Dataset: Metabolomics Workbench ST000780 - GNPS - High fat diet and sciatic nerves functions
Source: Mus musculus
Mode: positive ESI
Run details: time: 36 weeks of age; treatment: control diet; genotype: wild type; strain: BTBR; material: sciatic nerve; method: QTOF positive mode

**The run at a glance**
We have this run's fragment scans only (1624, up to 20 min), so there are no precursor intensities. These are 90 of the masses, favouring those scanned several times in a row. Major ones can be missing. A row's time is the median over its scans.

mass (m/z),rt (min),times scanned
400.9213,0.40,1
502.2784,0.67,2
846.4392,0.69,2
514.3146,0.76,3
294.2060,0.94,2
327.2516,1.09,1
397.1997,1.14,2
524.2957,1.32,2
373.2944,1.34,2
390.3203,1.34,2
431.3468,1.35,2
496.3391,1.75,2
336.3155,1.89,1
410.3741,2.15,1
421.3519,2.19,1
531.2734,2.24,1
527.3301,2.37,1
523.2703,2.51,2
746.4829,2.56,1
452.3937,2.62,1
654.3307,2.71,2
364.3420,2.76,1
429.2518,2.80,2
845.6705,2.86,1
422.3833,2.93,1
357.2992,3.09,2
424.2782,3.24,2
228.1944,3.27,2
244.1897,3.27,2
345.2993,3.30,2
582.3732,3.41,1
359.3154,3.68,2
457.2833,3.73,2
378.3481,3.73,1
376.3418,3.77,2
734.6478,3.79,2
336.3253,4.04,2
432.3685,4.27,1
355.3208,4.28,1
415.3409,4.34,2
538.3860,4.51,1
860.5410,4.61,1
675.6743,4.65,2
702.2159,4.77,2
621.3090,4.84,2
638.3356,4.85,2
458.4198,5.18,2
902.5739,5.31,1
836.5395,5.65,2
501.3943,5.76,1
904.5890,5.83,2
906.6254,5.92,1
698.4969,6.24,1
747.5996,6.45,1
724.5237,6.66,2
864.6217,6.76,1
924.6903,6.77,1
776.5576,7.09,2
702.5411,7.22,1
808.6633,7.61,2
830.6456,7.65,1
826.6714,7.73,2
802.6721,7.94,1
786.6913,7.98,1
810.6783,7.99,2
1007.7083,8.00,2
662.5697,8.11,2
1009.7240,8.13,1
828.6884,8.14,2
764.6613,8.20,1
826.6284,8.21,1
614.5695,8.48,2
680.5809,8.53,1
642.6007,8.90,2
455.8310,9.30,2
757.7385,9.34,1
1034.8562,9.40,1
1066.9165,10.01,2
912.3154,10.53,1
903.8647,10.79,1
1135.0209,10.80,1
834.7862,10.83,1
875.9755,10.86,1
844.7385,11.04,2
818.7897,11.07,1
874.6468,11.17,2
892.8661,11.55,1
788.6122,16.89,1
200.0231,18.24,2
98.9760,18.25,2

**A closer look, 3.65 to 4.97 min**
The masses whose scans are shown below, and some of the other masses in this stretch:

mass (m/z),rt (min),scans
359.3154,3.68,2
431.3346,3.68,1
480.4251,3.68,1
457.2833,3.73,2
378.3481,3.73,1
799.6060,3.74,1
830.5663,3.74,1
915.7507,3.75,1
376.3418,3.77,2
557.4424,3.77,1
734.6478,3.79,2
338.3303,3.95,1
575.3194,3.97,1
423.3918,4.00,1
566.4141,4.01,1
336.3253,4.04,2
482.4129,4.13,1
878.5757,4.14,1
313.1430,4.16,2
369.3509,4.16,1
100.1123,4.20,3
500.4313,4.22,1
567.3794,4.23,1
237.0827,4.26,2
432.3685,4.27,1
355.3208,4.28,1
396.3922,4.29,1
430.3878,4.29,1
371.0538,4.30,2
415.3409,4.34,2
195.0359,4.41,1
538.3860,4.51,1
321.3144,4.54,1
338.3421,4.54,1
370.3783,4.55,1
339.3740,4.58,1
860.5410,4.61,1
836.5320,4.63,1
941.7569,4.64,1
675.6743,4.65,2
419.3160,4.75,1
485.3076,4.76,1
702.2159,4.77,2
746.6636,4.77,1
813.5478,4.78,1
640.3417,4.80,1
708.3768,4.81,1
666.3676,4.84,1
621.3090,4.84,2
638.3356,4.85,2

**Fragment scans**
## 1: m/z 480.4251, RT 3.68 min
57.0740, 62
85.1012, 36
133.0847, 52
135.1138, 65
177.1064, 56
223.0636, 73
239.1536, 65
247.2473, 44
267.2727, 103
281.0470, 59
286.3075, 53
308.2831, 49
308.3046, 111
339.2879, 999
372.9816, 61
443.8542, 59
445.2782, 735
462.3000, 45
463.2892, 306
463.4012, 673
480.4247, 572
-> Best ion formula, uncertain: C26H58NO6+. The call may need more than this one scan.

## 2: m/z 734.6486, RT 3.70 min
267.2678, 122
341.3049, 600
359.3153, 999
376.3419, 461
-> Tentatively the lipid MG 18:0 (C21H42O4, [2M+NH4]+). Another ion of the same compound would help confirm this.
Annotated peaks: 267.2678 C18H35O+; 341.3049 C21H41O3+; 359.3153 C21H43O4+; 376.3419 C21H46NO4+

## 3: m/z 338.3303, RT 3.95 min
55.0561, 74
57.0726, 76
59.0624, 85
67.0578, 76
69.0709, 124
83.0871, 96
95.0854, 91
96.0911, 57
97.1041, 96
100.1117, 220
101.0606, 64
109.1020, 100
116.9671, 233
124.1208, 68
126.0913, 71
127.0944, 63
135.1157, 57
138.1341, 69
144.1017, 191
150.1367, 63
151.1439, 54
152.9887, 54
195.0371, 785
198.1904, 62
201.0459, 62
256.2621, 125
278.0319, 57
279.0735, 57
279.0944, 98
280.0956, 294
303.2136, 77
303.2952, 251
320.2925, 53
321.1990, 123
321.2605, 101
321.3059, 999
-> Neutral losses: NH3 to 321.3059, H2O + NH3 to 303.2952. Fragments with one fitting formula: 109.1020 C8H13+, 101.0606 C5H9O2+, 100.1117 C6H14N+, 95.0854 C7H11+, 69.0709 C5H9+. No formula scored well. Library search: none.

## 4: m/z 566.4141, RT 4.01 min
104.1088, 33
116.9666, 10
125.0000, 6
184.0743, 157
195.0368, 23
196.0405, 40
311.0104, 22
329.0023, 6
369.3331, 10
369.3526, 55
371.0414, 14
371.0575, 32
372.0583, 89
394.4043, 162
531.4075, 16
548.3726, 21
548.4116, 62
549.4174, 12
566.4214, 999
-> Tentatively the lipid LPC 21:0 (C29H60NO7P, [M+H]+).
Annotated peaks: 184.0743 C5H15NO4P+; 369.3526 C27H45+; 394.4043 C26H52NO+ loss of C3H9O6P; 548.4116 C29H59NO6P+ loss of H2O; 566.4214 C29H61NO7P+ (precursor)

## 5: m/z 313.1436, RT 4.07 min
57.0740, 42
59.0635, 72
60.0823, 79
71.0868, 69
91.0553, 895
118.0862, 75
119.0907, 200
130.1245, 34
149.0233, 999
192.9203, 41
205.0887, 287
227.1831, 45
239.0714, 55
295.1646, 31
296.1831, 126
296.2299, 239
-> Fragments with one fitting formula: 118.0862 C5H12NO2+, 91.0553 C7H7+. Often a marker: 91.0553 (benzyl or tropylium); isomers are possible. No formula scored well. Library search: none.

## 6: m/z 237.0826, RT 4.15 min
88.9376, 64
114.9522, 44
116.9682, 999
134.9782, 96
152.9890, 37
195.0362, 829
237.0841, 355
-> Reads as inorganic or metal-containing ion.

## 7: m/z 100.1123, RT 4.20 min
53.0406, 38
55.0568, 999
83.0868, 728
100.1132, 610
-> Ion formula C6H14N+; adduct and structure open.

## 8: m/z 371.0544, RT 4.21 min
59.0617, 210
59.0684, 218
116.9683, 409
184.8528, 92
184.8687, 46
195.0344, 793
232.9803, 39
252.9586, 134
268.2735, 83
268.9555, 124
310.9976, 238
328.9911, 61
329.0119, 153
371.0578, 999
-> Reads as metal adduct ion. A better scan would help confirm this.

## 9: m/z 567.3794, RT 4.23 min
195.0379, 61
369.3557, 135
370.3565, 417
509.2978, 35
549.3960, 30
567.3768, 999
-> Ion C29H56N2NaO5S+, likely [M+Na]+ of C29H56N2O5S; structure open. Another ion of the same compound would help confirm this.
Annotated peaks: 195.0379 C6H8N2NaO4+; 369.3557 C24H49S+ loss of C5H7N2NaO5; 567.3768 C29H56N2NaO5S+ (precursor)

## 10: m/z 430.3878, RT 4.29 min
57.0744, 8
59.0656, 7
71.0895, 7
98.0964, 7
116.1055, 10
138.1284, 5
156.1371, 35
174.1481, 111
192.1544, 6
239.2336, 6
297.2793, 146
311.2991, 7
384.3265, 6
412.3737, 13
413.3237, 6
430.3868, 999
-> Candidate ion formulas, none certain: C25H52NO4+ 0.94. The first would be C25H51NO4 as [M+H]+. Under C25H52NO4+: assigned product ions: 297.2793 C19H37O2+, 174.1481 C9H20NO2+, 98.0964 C6H12N+. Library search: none.

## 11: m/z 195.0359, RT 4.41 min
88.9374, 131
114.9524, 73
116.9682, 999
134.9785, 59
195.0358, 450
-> Reads as inorganic or metal-containing ion.

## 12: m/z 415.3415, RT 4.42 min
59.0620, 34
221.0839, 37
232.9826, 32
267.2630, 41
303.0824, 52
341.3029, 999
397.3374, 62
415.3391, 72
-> Best ion formula, uncertain: C24H47O5+. A better scan would help confirm this.

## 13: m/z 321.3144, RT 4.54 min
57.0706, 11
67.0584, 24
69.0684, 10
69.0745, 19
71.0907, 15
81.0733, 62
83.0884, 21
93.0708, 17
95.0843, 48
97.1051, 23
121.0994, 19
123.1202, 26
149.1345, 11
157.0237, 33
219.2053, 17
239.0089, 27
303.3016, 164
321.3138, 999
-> Best ion formula, uncertain: C22H41O+. Another ion of the same compound would help confirm this.

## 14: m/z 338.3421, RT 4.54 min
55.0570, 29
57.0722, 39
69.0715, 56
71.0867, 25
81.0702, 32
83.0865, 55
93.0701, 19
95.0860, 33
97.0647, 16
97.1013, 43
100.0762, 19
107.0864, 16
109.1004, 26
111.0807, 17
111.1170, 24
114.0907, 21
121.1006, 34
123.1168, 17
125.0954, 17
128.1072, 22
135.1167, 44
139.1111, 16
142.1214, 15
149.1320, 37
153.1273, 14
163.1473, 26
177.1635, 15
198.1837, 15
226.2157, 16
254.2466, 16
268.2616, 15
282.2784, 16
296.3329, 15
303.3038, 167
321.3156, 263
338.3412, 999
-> C22H43NO, seen as [M+H]+: FA 22:1 amide. The chain is known only by its carbons and double bonds.
Annotated peaks: 71.0867 C5H11+; 81.0702 C6H9+; 83.0865 C6H11+; 93.0701 C7H9+; 95.0860 C7H11+; 97.0647 C6H9O+; 97.1013 C7H13+; 100.0762 C5H10NO+; 107.0864 C8H11+; 109.1004 C8H13+; 111.0807 C7H11O+; 111.1170 C8H15+; 114.0907 C6H12NO+; 121.1006 C9H13+; 123.1168 C9H15+; 125.0954 C8H13O+; 128.1072 C7H14NO+; 135.1167 C10H15+; 139.1111 C9H15O+ loss of C13H29N; 149.1320 C11H17+; 163.1473 C12H19+; 177.1635 C13H21+; 226.2157 C14H28NO+ loss of C8H16; 254.2466 C16H32NO+ loss of C6H12; 303.3038 C22H39+ loss of H2O + NH3; 321.3156 C22H41O+ loss of NH3; 338.3412 C22H44NO+ (precursor)

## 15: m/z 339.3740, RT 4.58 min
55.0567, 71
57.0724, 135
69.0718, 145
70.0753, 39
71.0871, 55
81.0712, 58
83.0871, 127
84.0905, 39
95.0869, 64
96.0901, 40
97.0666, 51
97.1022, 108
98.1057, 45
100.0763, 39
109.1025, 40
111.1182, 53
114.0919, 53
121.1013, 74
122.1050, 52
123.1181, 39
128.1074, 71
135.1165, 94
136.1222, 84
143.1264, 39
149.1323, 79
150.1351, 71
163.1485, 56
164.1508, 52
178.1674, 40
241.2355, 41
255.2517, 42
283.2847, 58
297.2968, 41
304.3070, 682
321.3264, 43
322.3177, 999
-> Fragments with one fitting formula: 135.1165 C10H15+, 121.1013 C9H13+, 114.0919 C6H12NO+, 97.1022 C7H13+. No formula scored well. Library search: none.

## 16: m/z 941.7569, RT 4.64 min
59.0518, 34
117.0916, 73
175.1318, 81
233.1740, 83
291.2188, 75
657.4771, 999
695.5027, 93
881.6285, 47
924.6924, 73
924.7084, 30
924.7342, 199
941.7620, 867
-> Neutral losses: NH3 to 924.7342. Fragments with one fitting formula: 117.0916 C6H13O2+. No formula scored well. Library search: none.

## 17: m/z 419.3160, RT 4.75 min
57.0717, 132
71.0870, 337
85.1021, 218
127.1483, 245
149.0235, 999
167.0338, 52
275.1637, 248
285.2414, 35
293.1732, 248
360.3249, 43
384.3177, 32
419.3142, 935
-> Likely Diisononyl phthalate, CC(C)CCCCCCOC(=O)c1ccccc1C(=O)OCCCCCCC(C)C or a close isomer (C26H42O4, [M+H]+).
Annotated peaks: 85.1021 C6H13+; 127.1483 C9H19+; 149.0235 C8H5O3+; 167.0338 C8H7O4+; 275.1637 C17H23O3+ loss of C9H20O; 293.1732 C17H25O4+ loss of C9H18; 419.3142 C26H43O4+ (precursor)

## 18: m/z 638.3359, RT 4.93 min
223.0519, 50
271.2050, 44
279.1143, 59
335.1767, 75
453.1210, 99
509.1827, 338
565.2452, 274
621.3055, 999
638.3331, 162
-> Best ion formula, uncertain: C33H54NO7P2+.

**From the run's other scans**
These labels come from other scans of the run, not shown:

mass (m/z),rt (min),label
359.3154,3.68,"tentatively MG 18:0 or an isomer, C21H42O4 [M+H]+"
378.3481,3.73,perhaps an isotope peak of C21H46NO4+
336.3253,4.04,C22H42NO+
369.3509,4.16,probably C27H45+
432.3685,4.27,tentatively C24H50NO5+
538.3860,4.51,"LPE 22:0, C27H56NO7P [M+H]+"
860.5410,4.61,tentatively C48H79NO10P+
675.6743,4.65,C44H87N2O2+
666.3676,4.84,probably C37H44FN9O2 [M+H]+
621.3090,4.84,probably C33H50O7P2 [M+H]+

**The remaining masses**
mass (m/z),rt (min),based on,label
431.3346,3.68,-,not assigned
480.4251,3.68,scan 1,tentatively C26H58NO6+
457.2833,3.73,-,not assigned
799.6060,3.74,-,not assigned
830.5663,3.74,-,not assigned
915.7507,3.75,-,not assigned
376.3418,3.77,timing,probably [M+NH4]+ of the molecule that gives 734.6478 (tentatively MG 18:0)
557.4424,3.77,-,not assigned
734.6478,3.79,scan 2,"tentatively MG 18:0, C21H42O4 [2M+NH4]+"
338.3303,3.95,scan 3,not assigned
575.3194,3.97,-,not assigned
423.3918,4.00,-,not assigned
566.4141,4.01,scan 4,"tentatively LPC 21:0, C29H60NO7P [M+H]+"
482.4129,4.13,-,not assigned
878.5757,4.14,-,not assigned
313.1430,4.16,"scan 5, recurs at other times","not assigned (perhaps background, or a peak's tail)"
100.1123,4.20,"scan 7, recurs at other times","probably C6H14N+ (perhaps background, or a peak's tail)"
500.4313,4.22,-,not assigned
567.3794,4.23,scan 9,probably C29H56N2O5S [M+Na]+
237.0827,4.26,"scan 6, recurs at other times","probably an inorganic or metal-containing ion (perhaps background, or a peak's tail)"
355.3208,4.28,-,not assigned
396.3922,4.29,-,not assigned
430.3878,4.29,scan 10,not assigned
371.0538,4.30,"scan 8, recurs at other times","probably a metal adduct ion (perhaps background, or a peak's tail)"
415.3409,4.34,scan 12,tentatively C24H47O5+
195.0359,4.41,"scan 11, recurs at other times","probably an inorganic or metal-containing ion (perhaps background, or a peak's tail)"
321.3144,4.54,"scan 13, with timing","probably [M+H-NH3]+ of the molecule that gives 338.3421 (putatively FA 22:1 amide), usually a lab contaminant"
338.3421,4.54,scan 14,"putatively FA 22:1 amide, C22H43NO [M+H]+, usually a lab contaminant"
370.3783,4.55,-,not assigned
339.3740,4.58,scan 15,not assigned
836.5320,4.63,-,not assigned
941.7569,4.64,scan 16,not assigned
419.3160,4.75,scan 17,"likely Diisononyl phthalate or an isomer, C26H42O4 [M+H]+, usually a lab contaminant"
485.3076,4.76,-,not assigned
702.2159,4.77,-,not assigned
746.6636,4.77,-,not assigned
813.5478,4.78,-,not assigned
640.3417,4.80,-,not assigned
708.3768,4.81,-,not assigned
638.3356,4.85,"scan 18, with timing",probably [M+NH4]+ of the molecule that gives 621.3090 (C33H50O7P2)

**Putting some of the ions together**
- At 3.79 min, 2 masses probably come from one molecule, tentatively MG 18:0 (C21H42O4): 734.6478 [2M+NH4]+ and 376.3418 [M+NH4]+.
- At 4.54 min, 2 masses probably come from one molecule, putatively FA 22:1 amide (C22H43NO), usually a lab contaminant: 338.3421 [M+H]+ and 321.3144 [M+H-NH3]+.
- At 4.84 min, 2 masses probably come from one molecule, C33H50O7P2: 621.3090 [M+H]+ and 638.3356 [M+NH4]+.